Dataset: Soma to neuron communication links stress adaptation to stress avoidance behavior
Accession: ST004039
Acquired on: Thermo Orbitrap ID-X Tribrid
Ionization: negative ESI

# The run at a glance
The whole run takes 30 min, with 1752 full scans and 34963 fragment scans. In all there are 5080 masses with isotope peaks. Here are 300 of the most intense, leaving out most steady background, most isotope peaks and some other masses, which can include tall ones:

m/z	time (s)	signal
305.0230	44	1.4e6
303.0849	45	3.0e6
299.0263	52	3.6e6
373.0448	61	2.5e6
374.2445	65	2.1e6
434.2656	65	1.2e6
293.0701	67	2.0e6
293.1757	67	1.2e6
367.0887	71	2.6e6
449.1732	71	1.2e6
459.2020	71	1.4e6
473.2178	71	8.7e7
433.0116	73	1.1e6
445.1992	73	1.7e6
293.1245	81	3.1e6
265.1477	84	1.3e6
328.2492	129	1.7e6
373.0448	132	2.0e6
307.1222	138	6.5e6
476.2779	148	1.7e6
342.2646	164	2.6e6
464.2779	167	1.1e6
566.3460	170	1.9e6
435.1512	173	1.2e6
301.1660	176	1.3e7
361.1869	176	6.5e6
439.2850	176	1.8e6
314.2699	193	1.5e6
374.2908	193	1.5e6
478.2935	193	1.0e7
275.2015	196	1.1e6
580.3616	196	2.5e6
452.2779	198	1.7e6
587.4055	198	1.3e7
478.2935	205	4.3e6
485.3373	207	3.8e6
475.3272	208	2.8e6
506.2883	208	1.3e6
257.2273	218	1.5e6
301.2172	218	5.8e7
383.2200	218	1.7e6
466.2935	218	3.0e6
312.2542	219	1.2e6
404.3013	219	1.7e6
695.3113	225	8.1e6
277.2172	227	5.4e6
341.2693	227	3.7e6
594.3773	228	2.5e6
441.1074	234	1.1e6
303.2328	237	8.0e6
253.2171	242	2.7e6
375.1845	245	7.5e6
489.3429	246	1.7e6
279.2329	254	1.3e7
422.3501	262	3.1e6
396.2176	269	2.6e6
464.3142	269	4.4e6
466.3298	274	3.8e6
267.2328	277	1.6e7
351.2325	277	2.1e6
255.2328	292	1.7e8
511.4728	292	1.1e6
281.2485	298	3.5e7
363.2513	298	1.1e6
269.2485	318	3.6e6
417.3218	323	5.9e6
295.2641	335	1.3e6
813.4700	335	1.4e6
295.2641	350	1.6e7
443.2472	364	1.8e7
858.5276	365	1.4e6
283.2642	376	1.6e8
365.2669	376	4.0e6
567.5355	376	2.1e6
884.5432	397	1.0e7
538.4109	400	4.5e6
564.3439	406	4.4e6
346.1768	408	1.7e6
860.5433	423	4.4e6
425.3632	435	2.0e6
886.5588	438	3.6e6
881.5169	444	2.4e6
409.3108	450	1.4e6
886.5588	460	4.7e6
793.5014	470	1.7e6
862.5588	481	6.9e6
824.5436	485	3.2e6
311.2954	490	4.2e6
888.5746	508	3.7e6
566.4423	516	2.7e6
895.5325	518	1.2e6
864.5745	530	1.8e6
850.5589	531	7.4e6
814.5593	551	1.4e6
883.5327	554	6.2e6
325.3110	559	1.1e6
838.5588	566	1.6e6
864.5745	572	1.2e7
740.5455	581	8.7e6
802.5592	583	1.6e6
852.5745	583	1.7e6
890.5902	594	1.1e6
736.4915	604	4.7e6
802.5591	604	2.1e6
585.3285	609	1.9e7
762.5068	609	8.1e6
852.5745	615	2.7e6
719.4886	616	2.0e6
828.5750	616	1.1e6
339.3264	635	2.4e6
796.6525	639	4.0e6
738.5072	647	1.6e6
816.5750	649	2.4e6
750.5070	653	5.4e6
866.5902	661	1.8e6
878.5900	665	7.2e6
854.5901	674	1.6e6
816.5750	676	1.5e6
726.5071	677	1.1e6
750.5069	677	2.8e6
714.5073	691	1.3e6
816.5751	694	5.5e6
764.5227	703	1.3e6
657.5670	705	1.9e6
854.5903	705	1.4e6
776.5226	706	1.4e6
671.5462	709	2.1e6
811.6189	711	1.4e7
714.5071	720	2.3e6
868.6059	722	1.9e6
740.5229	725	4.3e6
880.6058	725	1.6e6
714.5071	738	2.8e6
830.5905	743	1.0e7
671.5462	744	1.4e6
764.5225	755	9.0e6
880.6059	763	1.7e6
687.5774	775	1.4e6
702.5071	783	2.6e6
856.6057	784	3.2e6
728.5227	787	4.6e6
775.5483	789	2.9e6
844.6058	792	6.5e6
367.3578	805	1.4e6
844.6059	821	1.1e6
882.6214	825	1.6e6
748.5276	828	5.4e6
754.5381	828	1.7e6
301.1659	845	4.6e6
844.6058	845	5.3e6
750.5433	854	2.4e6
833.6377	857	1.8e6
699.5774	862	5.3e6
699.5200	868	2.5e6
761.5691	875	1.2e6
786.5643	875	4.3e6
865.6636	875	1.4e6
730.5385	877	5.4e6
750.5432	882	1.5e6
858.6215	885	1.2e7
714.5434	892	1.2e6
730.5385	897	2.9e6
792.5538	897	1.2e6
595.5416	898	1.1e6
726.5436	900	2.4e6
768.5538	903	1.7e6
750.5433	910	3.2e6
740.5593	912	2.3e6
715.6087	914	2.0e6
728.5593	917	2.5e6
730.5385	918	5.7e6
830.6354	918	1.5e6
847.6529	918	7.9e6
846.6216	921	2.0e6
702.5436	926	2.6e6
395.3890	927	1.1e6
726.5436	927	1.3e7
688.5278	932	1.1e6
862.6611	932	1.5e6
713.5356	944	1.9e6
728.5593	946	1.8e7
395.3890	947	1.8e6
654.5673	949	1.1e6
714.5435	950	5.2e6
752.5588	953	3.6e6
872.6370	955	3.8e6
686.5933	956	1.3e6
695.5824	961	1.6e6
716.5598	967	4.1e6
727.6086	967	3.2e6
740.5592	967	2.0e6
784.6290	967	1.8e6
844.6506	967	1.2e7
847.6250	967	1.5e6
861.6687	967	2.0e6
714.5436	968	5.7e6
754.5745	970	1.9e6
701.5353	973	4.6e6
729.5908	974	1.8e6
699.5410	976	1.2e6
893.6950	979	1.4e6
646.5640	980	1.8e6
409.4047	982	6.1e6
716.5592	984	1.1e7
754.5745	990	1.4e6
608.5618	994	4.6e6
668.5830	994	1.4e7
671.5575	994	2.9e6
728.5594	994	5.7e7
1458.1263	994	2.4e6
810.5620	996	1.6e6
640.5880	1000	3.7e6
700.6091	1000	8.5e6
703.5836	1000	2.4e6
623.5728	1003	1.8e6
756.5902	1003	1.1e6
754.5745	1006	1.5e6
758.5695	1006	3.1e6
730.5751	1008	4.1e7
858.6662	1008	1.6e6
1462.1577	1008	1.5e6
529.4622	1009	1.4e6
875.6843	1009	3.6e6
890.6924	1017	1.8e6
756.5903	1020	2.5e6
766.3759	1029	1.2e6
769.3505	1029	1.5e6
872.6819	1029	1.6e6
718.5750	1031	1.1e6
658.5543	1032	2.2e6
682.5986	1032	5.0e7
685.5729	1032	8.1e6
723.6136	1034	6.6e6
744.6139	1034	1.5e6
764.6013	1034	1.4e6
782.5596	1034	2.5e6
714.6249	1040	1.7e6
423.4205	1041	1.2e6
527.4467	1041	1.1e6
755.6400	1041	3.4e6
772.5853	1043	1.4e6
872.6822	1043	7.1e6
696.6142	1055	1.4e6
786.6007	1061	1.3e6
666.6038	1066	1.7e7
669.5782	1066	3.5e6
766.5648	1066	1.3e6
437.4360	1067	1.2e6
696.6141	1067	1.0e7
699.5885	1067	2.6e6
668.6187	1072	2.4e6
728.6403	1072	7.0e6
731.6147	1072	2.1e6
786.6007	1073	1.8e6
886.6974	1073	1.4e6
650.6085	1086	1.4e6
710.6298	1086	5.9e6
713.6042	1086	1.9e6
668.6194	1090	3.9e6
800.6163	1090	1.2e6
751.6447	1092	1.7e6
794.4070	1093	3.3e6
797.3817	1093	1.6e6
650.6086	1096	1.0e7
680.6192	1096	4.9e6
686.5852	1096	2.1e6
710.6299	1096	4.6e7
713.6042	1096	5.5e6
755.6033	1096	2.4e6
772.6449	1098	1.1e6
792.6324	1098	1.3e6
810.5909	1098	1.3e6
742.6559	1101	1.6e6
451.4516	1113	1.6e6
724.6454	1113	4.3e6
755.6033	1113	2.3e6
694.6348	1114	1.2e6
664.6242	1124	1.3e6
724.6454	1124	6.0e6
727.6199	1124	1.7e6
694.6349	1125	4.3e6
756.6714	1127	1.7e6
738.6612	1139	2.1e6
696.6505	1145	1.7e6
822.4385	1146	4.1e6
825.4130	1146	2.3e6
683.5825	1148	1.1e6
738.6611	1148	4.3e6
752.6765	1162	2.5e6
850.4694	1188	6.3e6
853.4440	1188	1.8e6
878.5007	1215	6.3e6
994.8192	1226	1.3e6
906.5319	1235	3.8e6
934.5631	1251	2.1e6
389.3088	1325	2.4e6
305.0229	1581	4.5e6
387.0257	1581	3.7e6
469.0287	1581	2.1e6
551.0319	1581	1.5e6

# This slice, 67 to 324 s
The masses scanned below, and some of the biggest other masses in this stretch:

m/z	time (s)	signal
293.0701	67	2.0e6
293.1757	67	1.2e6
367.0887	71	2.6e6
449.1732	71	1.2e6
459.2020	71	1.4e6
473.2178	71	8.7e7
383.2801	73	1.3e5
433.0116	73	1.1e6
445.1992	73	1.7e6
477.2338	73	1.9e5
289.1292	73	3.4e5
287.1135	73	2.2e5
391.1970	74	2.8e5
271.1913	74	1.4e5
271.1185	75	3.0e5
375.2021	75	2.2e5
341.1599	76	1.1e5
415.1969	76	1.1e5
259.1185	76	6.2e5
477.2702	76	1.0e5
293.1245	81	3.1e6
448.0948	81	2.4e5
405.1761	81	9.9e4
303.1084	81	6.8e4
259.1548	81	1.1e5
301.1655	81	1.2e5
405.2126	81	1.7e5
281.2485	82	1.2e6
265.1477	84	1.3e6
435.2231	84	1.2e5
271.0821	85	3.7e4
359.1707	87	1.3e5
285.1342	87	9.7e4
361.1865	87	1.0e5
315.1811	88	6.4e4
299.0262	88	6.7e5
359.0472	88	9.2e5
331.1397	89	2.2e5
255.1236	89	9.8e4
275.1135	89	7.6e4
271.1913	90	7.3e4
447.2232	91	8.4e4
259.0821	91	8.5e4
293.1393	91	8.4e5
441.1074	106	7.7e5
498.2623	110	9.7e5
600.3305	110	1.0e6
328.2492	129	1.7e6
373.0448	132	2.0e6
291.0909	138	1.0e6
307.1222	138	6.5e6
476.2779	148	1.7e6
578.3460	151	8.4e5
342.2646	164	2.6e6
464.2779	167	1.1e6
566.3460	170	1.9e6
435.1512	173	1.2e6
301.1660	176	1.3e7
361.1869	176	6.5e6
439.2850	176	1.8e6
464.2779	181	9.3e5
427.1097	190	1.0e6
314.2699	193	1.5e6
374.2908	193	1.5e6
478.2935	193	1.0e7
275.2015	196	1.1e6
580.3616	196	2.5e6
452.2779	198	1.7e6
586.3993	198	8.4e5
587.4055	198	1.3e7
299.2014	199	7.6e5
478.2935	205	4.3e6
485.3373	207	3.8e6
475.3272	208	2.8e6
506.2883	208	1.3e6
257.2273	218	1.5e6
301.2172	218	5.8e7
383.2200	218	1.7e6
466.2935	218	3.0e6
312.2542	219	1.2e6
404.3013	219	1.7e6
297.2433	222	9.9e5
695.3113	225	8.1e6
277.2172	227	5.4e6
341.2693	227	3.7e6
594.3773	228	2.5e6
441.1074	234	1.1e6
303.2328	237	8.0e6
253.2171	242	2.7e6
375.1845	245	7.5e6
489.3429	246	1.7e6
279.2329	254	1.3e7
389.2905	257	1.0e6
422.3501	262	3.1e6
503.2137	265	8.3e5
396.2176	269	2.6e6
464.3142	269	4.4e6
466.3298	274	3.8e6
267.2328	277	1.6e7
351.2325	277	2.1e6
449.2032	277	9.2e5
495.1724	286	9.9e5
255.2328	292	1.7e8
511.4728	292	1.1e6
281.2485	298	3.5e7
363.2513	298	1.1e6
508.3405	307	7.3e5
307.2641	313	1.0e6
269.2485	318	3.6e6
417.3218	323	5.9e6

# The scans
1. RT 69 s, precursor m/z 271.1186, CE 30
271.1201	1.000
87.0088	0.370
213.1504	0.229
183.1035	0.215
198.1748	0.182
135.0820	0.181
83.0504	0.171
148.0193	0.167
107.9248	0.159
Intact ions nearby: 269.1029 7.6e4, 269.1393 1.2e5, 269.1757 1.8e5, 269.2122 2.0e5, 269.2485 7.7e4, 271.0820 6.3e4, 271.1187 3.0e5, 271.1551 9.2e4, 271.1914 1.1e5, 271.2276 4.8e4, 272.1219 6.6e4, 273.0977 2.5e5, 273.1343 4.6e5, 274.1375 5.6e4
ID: The ion is C13H19O6-. A better scan would help confirm this. The spectrum may be mixed.
Fragment ions:
  271.1201 C13H19O6- (precursor)
  183.1035 C10H15O3- loss of C3H4O3
  135.0820 C9H11O- loss of C4H8O5
  87.0088 C3H3O3- loss of C10H16O3
  83.0504 C5H7O- loss of C8H12O5

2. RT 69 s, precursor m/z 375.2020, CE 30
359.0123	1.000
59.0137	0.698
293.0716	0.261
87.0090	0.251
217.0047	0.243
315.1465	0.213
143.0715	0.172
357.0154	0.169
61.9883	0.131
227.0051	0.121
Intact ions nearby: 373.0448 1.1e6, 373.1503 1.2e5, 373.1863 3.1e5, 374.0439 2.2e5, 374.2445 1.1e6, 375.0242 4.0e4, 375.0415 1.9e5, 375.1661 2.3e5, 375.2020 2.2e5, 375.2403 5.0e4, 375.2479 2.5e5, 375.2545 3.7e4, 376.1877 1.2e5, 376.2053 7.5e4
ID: The ion is C18H31O8-. Another ion of the same compound would help confirm this. The spectrum may be mixed.

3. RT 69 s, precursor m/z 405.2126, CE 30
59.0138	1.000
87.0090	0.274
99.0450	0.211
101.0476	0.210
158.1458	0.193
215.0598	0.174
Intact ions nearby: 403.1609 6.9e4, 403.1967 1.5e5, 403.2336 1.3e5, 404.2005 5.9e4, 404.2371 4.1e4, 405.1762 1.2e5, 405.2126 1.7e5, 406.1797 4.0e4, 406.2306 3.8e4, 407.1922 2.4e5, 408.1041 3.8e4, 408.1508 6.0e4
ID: The ion is C19H33O9-. A better scan would help confirm this.
Fragment ions:
  99.0450 C5H7O2-
  87.0090 C3H3O3-
  59.0138 C2H3O2-

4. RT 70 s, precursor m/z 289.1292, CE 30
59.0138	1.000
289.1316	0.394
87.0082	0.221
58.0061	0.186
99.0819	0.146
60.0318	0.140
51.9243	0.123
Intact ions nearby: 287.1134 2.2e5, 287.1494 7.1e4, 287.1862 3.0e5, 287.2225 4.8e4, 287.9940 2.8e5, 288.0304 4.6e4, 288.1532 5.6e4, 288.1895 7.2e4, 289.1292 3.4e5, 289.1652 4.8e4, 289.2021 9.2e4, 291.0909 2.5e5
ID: Tentative composition C13H21O7-.
Fragment ions:
  289.1316 C13H21O7- (precursor)
  99.0819 C6H11O- loss of C7H10O6
  87.0082 C3H3O3-
  59.0138 C2H3O2-

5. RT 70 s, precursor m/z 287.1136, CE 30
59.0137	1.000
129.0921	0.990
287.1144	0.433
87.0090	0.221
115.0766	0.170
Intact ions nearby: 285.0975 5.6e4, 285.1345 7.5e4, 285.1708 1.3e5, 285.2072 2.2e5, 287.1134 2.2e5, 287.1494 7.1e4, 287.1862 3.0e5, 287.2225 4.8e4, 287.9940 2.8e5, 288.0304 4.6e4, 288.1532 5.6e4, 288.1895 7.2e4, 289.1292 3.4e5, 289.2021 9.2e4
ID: The ion is C13H19O7-. A better scan would help confirm this. The spectrum may be mixed.
Fragment ions:
  287.1144 C13H19O7- (precursor)
  129.0921 C7H13O2- loss of C6H6O5
  115.0766 C6H11O2- loss of C7H8O5
  87.0090 C3H3O3-
  59.0137 C2H3O2-

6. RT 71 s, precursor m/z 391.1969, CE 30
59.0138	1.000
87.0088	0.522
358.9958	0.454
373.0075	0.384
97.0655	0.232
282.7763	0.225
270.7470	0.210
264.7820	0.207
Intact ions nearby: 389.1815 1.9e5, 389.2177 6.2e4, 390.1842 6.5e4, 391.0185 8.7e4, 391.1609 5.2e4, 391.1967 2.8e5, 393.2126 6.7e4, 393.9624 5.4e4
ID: Tentative composition C18H31O9-. Another ion of the same compound would help confirm this.
Fragment ions:
  97.0655 C6H9O-
  87.0088 C3H3O3-
  59.0138 C2H3O2-

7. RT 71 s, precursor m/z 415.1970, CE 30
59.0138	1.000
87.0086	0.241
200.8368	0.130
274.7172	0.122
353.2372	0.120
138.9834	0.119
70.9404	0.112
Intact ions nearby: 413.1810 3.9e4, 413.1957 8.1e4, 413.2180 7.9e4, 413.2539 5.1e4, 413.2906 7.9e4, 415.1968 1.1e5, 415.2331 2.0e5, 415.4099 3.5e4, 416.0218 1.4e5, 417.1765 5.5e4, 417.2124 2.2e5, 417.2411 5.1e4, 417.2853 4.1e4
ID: The ion is C20H31O9-. A better scan would help confirm this. The spectrum may be mixed.
Fragment ions:
  87.0086 C3H3O3-
  59.0138 C2H3O2-

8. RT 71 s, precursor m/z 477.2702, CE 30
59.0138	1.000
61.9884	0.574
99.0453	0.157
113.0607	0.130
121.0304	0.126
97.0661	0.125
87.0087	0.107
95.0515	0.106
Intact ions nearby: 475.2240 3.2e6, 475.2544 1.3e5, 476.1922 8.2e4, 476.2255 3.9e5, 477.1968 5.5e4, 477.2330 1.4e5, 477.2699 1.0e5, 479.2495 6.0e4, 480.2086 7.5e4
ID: Tentative composition C23H41O10-. Another ion of the same compound would help confirm this. The spectrum may be mixed.
Fragment ions:
  121.0304 C7H5O2-
  113.0607 C6H9O2-
  99.0453 C5H7O2-
  97.0661 C6H9O-
  87.0087 C3H3O3-
  59.0138 C2H3O2-

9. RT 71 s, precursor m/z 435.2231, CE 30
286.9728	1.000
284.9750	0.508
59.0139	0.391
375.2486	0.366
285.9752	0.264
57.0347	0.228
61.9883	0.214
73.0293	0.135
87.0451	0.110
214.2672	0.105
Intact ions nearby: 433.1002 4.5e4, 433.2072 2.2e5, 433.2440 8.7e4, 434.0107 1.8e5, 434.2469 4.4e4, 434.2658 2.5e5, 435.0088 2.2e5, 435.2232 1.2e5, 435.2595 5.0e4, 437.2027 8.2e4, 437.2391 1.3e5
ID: The ion is C20H35O10-. Another ion of the same compound would help confirm this. Much of the strong signal is not assigned to this ion. The spectrum may be mixed.

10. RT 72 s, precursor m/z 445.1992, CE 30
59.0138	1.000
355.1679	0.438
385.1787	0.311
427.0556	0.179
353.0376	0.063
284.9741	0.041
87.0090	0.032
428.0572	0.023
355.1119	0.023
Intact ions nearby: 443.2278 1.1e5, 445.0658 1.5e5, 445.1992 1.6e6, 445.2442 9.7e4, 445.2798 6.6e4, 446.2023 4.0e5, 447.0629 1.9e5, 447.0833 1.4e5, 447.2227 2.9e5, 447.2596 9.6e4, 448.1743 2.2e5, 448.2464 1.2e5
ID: Mass differences fit C2H4O2 to 385.1787. Tentative formulas, best first: C21H34O8P- 0.85. The first would be C21H35O8P as [M-H]-. Assuming C21H34O8P-: fragment formulas: 385.1787 C19H30O6P-, 355.1679 C18H28O5P-, 59.0138 C2H3O2-. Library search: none.

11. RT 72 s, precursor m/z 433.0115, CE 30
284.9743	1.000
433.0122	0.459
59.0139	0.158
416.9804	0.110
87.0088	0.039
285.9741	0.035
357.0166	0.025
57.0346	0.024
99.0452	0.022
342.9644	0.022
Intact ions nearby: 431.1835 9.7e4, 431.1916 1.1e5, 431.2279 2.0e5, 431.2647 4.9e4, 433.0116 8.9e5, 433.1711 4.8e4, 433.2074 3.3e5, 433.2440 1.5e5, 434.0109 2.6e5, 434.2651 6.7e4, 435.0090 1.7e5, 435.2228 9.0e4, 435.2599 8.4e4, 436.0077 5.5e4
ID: Tentative formulas, best first: C12H9N4O14- 0.72. The first would be C12H10N4O14 as [M-H]-. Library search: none.

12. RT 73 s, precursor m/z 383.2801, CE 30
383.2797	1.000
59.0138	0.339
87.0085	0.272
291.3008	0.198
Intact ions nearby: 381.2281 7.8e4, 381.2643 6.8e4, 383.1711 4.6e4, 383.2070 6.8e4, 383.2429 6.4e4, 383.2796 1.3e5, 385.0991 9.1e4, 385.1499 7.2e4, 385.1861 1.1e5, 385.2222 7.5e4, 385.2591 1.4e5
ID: The ion is C22H39O5-.
Fragment ions:
  383.2797 C22H39O5- (precursor)
  87.0085 C3H3O3-
  59.0138 C2H3O2-

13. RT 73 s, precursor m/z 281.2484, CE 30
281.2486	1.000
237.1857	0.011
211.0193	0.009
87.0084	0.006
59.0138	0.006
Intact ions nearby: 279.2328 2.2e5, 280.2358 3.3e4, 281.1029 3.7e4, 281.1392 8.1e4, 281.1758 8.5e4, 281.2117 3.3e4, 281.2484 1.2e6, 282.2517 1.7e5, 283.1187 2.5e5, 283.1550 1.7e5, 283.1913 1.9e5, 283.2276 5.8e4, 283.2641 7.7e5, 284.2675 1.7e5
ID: The ion is C18H33O2-.
Fragment ions:
  281.2486 C18H33O2- (precursor)
  237.1857 C15H25O2- loss of C3H8
  59.0138 C2H3O2-

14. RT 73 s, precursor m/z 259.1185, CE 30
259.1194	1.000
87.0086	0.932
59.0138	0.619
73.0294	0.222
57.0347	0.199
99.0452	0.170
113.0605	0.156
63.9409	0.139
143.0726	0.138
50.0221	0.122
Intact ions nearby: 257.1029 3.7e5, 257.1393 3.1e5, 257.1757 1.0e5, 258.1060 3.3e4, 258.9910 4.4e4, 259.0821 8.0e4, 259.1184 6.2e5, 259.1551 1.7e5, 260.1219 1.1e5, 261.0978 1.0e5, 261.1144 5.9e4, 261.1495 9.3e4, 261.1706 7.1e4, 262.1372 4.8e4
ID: The ion is C12H19O6-.
Fragment ions:
  259.1194 C12H19O6- (precursor)
  113.0605 C6H9O2- loss of C6H10O4
  99.0452 C5H7O2- loss of C7H12O4
  87.0086 C3H3O3- loss of C9H16O3
  73.0294 C3H5O2- loss of C9H14O4
  59.0138 C2H3O2-
  57.0347 C3H5O-

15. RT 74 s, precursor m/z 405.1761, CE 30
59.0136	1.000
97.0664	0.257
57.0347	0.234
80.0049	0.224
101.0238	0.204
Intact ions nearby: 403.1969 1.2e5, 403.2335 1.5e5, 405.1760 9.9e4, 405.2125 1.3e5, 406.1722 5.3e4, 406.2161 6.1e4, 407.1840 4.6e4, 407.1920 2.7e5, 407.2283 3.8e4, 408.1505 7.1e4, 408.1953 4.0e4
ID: The ion is C18H29O10-.
Fragment ions:
  101.0238 C4H5O3-
  97.0664 C6H9O-
  59.0136 C2H3O2-
  57.0347 C3H5O-

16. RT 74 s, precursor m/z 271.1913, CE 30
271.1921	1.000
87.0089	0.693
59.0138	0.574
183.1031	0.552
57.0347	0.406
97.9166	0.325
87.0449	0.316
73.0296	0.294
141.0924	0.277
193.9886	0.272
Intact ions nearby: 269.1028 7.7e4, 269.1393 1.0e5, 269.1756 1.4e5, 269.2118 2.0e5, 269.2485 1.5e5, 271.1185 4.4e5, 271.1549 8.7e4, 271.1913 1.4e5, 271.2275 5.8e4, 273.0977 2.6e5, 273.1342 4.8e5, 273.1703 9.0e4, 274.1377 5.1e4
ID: The ion is C15H27O4-.
Fragment ions:
  271.1921 C15H27O4- (precursor)
  183.1031 C10H15O3- loss of C5H12O
  141.0924 C8H13O2- loss of C7H14O2
  87.0449 C4H7O2- loss of C11H20O2
  87.0089 C3H3O3- loss of C12H24O
  73.0296 C3H5O2- loss of C12H22O2
  59.0138 C2H3O2-
  57.0347 C3H5O-

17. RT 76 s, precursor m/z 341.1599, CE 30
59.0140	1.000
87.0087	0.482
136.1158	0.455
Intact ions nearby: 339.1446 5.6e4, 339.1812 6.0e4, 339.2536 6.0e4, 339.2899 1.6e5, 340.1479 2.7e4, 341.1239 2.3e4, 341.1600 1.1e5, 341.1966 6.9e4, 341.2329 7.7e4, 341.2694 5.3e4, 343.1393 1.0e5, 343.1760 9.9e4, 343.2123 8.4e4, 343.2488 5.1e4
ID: The ion is C17H25O7-.
Fragment ions:
  87.0087 C3H3O3-
  59.0140 C2H3O2-

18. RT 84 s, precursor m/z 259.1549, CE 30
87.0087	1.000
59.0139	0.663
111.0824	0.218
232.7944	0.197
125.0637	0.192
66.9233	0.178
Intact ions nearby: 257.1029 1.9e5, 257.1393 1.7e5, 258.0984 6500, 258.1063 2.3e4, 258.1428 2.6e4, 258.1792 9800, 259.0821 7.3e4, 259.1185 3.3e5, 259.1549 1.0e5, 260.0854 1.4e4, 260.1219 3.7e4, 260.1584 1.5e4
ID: The ion is C13H23O5-.
Fragment ions:
  111.0824 C7H11O- loss of C6H12O4
  87.0087 C3H3O3- loss of C10H20O2
  59.0139 C2H3O2-

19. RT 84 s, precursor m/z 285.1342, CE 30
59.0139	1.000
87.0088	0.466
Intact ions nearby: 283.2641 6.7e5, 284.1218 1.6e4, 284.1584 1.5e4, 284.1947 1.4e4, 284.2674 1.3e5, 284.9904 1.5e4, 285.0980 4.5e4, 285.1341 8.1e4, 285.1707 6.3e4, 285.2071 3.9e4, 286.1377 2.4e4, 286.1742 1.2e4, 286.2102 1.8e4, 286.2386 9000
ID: The ion is C14H21O6-.
Fragment ions:
  87.0088 C3H3O3- loss of C11H18O3
  59.0139 C2H3O2-

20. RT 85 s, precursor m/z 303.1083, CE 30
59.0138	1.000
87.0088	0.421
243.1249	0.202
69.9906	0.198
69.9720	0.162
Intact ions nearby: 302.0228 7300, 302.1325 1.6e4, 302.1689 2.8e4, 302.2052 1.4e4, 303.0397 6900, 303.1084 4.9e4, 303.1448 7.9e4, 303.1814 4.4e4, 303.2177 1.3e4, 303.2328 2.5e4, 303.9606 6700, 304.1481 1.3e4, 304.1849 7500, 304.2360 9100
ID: The ion is C13H19O8-.
Fragment ions:
  87.0088 C3H3O3-
  59.0138 C2H3O2-

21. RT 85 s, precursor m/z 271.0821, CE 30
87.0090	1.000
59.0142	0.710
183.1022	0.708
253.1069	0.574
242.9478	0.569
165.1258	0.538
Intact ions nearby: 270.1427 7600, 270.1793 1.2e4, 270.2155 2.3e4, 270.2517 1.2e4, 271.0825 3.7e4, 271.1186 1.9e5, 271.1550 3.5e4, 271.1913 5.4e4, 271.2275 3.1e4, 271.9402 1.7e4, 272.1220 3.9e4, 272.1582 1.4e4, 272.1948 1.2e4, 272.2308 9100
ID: Tentative composition C12H15O7-. The spectrum may be mixed.
Fragment ions:
  183.1022 C10H15O3- loss of C2O4
  87.0090 C3H3O3- loss of C9H12O4
  59.0142 C2H3O2-

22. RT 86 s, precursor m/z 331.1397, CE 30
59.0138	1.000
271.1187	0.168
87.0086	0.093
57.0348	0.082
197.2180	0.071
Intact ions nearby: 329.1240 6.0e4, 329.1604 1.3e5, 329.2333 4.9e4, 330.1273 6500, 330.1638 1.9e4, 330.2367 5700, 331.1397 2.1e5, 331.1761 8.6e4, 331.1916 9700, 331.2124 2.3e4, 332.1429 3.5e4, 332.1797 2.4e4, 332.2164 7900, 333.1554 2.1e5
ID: The ion is C15H23O8-.
Fragment ions:
  271.1187 C13H19O6- loss of C2H4O2
  87.0086 C3H3O3-
  59.0138 C2H3O2-
  57.0348 C3H5O-

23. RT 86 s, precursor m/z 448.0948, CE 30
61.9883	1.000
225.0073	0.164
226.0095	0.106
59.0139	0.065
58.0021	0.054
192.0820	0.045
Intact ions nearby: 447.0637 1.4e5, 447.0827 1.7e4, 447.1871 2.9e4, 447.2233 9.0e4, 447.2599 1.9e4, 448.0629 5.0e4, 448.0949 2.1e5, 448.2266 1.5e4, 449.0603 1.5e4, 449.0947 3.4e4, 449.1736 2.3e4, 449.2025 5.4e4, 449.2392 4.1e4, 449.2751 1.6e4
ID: Level 4: C14H26NO11S2-.
Fragment ions:
  225.0073 C6H9O7S-
  192.0820 C14H10N-
  59.0139 C2H3O2-

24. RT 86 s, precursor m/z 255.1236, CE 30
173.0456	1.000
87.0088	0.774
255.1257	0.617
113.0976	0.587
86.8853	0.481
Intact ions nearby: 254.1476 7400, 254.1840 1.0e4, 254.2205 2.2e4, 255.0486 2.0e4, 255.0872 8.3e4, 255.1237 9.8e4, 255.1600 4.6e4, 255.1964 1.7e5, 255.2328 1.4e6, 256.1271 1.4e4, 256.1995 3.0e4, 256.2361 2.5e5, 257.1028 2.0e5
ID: The ion is C13H19O5-.
Chance of each structure for C13H20O5 [M-H]-:
  (4-hexyl-5-oxo-3,7-dioxabicyclo[4.1.0]heptan-2-yl) acetate, CCCCCCC1OC(OC(C)=O)C2OC2C1=O 0.18
  not listed 0.82
Fragment ions:
  255.1257 C13H19O5- (precursor)
  173.0456 C7H9O5- loss of C6H10
  113.0976 C7H13O- loss of C6H6O4
  87.0088 C3H3O3- loss of C10H16O2

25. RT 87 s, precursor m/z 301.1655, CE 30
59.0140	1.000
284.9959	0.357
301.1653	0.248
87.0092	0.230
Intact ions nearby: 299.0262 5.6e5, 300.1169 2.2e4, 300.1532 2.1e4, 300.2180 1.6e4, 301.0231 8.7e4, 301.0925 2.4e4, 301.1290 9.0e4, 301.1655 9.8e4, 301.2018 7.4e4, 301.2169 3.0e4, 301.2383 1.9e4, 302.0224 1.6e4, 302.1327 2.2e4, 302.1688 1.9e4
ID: The ion is C15H25O6-.
Fragment ions:
  301.1653 C15H25O6- (precursor)
  87.0092 C3H3O3-
  59.0140 C2H3O2-

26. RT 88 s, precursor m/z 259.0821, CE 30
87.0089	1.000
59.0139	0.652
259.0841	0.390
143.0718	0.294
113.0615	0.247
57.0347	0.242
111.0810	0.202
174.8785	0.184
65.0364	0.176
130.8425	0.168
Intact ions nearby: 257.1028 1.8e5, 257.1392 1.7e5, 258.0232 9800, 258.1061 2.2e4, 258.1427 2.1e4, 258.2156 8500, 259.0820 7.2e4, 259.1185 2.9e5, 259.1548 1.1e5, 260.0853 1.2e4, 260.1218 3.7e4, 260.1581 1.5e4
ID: The ion is C11H15O7-.
Fragment ions:
  259.0841 C11H15O7- (precursor)
  143.0718 C7H11O3- loss of C4H4O4
  113.0615 C6H9O2- loss of C5H6O5
  111.0810 C7H11O- loss of C4H4O6
  87.0089 C3H3O3- loss of C8H12O4
  59.0139 C2H3O2-
  57.0347 C3H5O-

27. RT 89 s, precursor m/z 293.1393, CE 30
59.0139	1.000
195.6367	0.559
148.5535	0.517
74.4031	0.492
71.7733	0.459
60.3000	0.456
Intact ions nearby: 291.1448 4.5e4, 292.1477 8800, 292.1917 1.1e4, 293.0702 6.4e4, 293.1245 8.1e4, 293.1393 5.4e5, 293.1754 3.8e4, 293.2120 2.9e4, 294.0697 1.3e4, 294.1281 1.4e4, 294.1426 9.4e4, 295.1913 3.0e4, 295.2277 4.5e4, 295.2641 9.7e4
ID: Tentative composition C16H21O5-. A better scan would help confirm this. Much of the strong signal is not assigned to this ion.

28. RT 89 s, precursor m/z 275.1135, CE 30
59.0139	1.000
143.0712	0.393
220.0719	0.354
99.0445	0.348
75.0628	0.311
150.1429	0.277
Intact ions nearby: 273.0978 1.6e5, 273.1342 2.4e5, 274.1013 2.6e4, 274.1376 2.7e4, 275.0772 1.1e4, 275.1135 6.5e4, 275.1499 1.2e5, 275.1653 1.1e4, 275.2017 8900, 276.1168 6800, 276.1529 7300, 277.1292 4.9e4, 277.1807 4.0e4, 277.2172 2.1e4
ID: The ion is C12H19O7-. A better scan would help confirm this. The spectrum may be mixed.
Fragment ions:
  143.0712 C7H11O3- loss of C5H8O4
  99.0445 C5H7O2- loss of C7H12O5
  59.0139 C2H3O2-

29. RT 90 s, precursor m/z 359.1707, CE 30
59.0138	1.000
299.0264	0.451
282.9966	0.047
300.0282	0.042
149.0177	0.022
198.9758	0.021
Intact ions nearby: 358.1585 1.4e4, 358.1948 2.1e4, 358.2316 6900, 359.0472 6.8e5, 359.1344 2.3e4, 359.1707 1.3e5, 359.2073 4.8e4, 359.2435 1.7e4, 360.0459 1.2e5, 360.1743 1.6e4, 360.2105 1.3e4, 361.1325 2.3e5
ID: Tentative composition C17H27O8-. A better scan would help confirm this. The spectrum may be mixed.
Fragment ions:
  59.0138 C2H3O2-

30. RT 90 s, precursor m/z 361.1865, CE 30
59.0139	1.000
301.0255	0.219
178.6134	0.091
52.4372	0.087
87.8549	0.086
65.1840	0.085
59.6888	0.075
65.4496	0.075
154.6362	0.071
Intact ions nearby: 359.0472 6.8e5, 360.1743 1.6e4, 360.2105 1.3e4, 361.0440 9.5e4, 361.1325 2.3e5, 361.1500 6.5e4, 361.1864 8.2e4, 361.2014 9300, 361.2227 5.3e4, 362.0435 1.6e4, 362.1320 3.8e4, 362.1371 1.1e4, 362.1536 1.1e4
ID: Tentative composition C17H29O8-. The spectrum may be mixed.
Fragment ions:
  59.0139 C2H3O2-

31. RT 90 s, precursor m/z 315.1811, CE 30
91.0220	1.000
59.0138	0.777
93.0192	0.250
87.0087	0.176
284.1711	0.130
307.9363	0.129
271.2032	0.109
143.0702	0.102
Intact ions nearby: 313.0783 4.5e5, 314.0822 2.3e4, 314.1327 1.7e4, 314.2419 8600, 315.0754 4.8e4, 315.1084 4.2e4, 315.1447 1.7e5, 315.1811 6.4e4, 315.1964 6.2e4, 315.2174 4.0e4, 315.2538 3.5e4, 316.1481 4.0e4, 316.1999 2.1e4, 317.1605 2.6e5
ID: Tentative composition C16H27O6-. A better scan would help confirm this. The spectrum may be mixed.

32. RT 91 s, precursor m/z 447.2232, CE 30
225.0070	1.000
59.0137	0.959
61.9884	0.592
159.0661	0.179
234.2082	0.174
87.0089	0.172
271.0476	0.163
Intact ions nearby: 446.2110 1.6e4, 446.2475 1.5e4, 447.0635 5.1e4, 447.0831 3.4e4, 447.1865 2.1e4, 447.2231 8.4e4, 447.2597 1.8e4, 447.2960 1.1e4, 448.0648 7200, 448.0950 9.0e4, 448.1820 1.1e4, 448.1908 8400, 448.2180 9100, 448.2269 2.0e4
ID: Tentative composition C21H35O10-. Much of the strong signal is not assigned to this ion. The spectrum may be mixed.

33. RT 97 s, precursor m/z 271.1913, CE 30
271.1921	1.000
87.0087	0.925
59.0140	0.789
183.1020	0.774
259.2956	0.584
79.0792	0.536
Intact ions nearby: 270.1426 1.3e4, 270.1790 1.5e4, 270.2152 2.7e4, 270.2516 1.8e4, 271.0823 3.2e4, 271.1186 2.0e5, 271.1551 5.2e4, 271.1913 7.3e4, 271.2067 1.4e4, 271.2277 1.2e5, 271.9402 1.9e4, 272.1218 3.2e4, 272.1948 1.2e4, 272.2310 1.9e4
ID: The ion is C15H27O4-.
Fragment ions:
  271.1921 C15H27O4- (precursor)
  183.1020 C10H15O3- loss of C5H12O
  87.0087 C3H3O3- loss of C12H24O
  59.0140 C2H3O2-

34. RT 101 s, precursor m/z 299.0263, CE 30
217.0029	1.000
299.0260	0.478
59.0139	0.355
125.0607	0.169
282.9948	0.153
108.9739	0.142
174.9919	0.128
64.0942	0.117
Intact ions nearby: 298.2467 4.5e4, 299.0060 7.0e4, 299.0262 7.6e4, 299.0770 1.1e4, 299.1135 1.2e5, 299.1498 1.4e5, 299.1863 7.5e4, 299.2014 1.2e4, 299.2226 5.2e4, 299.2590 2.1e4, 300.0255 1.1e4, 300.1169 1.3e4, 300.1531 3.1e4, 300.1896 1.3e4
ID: No confident formula. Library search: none. The spectrum may be mixed.

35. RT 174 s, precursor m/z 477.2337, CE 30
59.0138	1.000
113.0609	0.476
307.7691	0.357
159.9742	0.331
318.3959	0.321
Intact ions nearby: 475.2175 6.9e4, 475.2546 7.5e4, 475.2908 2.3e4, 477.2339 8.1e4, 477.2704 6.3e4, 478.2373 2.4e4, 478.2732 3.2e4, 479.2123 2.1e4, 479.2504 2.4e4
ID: Tentative composition C22H37O11-. A better scan would help confirm this.
Fragment ions:
  113.0609 C6H9O2-
  59.0138 C2H3O2-

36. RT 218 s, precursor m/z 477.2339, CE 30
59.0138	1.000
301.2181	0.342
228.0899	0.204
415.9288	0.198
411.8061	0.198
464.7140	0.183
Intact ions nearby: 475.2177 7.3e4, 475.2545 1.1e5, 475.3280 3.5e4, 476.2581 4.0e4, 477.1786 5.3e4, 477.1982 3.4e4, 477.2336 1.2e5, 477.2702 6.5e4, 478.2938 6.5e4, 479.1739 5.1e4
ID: The ion is C22H37O11-. A better scan would help confirm this. The spectrum may be mixed.
Fragment ions:
  301.2181 C20H29O2-
  59.0138 C2H3O2-

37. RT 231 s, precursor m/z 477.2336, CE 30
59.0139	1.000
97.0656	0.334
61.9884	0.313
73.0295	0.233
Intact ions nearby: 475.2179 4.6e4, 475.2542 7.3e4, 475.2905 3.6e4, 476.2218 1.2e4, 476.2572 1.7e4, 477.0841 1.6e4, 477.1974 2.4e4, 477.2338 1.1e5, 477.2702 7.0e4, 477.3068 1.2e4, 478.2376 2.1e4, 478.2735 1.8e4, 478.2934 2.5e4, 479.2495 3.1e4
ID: The ion is C22H37O11-.
Fragment ions:
  97.0656 C6H9O-
  73.0295 C3H5O2-
  59.0139 C2H3O2-

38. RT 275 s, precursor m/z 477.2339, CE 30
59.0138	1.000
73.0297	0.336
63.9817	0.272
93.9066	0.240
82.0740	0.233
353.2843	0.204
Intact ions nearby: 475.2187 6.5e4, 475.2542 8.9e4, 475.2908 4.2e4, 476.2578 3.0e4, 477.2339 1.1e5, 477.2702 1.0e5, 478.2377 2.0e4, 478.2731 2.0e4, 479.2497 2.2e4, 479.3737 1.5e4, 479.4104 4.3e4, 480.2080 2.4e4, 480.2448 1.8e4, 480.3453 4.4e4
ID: Tentative composition C22H37O11-. A better scan would help confirm this.
Fragment ions:
  73.0297 C3H5O2-
  59.0138 C2H3O2-

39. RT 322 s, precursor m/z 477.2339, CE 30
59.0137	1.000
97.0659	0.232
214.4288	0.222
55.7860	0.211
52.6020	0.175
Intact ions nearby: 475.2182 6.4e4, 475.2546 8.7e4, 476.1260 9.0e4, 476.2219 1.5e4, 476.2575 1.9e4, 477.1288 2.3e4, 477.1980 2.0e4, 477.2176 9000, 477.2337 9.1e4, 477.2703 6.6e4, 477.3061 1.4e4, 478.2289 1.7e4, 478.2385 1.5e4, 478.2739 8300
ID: Tentative composition C22H37O11-. A better scan would help confirm this. The spectrum may be mixed.
Fragment ions:
  97.0659 C6H9O-
  59.0137 C2H3O2-

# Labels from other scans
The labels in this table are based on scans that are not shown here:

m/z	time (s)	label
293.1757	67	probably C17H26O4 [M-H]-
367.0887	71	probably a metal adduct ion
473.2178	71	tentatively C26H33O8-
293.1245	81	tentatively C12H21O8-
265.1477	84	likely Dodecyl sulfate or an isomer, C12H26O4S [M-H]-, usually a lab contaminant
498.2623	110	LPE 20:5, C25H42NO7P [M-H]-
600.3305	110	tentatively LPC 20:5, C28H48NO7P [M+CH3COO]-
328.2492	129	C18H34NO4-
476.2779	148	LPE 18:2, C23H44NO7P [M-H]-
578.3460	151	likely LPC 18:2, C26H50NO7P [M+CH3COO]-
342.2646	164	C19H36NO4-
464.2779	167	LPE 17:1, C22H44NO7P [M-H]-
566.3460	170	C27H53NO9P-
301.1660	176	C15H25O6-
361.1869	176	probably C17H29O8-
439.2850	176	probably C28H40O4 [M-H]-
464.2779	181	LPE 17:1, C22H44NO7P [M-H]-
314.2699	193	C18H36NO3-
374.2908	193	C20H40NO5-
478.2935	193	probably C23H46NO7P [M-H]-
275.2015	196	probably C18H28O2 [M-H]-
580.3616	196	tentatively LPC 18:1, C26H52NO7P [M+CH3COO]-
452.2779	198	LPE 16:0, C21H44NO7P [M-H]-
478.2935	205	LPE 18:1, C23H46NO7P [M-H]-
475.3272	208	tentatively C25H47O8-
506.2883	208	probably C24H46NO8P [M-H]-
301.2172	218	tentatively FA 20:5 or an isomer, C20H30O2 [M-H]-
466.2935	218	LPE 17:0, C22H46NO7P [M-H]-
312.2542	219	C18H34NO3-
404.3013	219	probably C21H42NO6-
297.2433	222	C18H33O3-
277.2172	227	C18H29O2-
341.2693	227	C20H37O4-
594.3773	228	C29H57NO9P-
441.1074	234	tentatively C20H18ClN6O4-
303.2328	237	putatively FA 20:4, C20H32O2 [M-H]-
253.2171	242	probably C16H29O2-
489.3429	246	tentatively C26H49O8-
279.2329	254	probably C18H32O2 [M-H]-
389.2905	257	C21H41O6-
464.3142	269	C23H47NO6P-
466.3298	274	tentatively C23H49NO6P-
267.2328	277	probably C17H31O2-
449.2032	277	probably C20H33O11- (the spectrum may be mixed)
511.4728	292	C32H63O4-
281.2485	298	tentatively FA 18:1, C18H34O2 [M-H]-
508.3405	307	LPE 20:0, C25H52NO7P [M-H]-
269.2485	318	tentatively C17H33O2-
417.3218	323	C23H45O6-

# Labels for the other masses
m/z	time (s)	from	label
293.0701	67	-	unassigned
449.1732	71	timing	probably [M+Cl]- of the molecule that gives 473.2178 (tentatively C24H30O6)
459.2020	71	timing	probably [M+HCOO]- of the molecule that gives 473.2178 (tentatively C24H30O6)
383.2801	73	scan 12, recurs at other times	C22H39O5- (perhaps background, or a peak's tail)
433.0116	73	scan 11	unassigned
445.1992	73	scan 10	unassigned
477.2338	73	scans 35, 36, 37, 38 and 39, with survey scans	probably an isotope peak of 473.2178, and not the ion that its scan alone suggests
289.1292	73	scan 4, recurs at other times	tentatively C13H21O7- (perhaps background, or a peak's tail)
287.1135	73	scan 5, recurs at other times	probably C13H19O7- (the spectrum may be mixed) (perhaps background, or a peak's tail)
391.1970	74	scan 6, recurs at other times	tentatively C18H31O9- (perhaps background, or a peak's tail)
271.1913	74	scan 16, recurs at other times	C15H27O4- (perhaps background, or a peak's tail)
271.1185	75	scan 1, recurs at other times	probably C13H19O6- (the spectrum may be mixed) (perhaps background, or a peak's tail)
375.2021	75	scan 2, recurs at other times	probably C18H31O8- (the spectrum may be mixed) (perhaps background, or a peak's tail)
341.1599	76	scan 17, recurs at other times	C17H25O7- (perhaps background, or a peak's tail)
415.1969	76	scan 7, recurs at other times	probably C20H31O9- (the spectrum may be mixed) (perhaps background, or a peak's tail)
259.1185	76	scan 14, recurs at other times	C12H19O6- (perhaps background, or a peak's tail)
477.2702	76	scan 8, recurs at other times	tentatively C23H41O10- (the spectrum may be mixed) (perhaps background, or a peak's tail)
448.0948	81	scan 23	C14H26NO11S2-
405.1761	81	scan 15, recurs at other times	C18H29O10- (perhaps background, or a peak's tail)
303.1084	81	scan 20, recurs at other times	C13H19O8- (perhaps background, or a peak's tail)
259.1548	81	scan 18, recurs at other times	C13H23O5- (perhaps background, or a peak's tail)
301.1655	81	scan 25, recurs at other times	C15H25O6- (perhaps background, or a peak's tail)
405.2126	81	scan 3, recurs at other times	probably C19H33O9- (perhaps background, or a peak's tail)
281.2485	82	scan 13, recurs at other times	C18H33O2- (perhaps background, or a peak's tail)
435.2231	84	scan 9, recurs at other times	probably C20H35O10- (the spectrum may be mixed) (perhaps background, or a peak's tail)
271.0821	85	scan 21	tentatively C12H15O7- (the spectrum may be mixed)
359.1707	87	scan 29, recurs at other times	tentatively C17H27O8- (the spectrum may be mixed) (perhaps background, or a peak's tail)
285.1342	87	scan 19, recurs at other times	C14H21O6- (perhaps background, or a peak's tail)
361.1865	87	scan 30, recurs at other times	tentatively C17H29O8- (the spectrum may be mixed) (perhaps background, or a peak's tail)
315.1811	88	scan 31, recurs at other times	tentatively C16H27O6- (the spectrum may be mixed) (perhaps background, or a peak's tail)
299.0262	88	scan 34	unassigned
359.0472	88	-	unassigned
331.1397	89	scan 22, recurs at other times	C15H23O8- (perhaps background, or a peak's tail)
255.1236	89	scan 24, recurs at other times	C13H19O5- (perhaps background, or a peak's tail)
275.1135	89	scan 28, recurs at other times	probably C12H19O7- (the spectrum may be mixed) (perhaps background, or a peak's tail)
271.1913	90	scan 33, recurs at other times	C15H27O4- (perhaps background, or a peak's tail)
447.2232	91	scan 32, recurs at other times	tentatively C21H35O10- (the spectrum may be mixed) (perhaps background, or a peak's tail)
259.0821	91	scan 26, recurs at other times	C11H15O7- (perhaps background, or a peak's tail)
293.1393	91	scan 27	tentatively C16H21O5- (the spectrum may be mixed)
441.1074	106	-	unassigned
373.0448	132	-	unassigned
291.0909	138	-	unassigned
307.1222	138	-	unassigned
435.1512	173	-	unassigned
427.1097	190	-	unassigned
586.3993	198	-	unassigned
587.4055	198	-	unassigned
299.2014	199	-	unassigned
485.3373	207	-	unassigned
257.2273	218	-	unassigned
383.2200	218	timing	probably [M-H+CH3COONa]- of the molecule that gives 301.2172 (tentatively FA 20:5 or an isomer)
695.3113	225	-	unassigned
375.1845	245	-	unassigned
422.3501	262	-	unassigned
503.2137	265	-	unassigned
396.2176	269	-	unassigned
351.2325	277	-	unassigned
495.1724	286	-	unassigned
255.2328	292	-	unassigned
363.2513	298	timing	probably [M-H+CH3COONa]- of the molecule that gives 281.2485 (tentatively FA 18:1)
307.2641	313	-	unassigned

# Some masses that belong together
- At 71 s, 3 masses probably come from one molecule, C24H30O6: 473.2178 [M+CH3COO]-, 459.2020 [M+HCOO]- and 449.1732 [M+Cl]-.
- At 218 s, 2 masses probably come from one molecule, tentatively FA 20:5 or an isomer (C20H30O2): 301.2172 [M-H]- and 383.2200 [M-H+CH3COONa]-.
- At 298 s, 2 masses probably come from one molecule, tentatively FA 18:1 (C18H34O2): 281.2485 [M-H]- and 363.2513 [M-H+CH3COONa]-.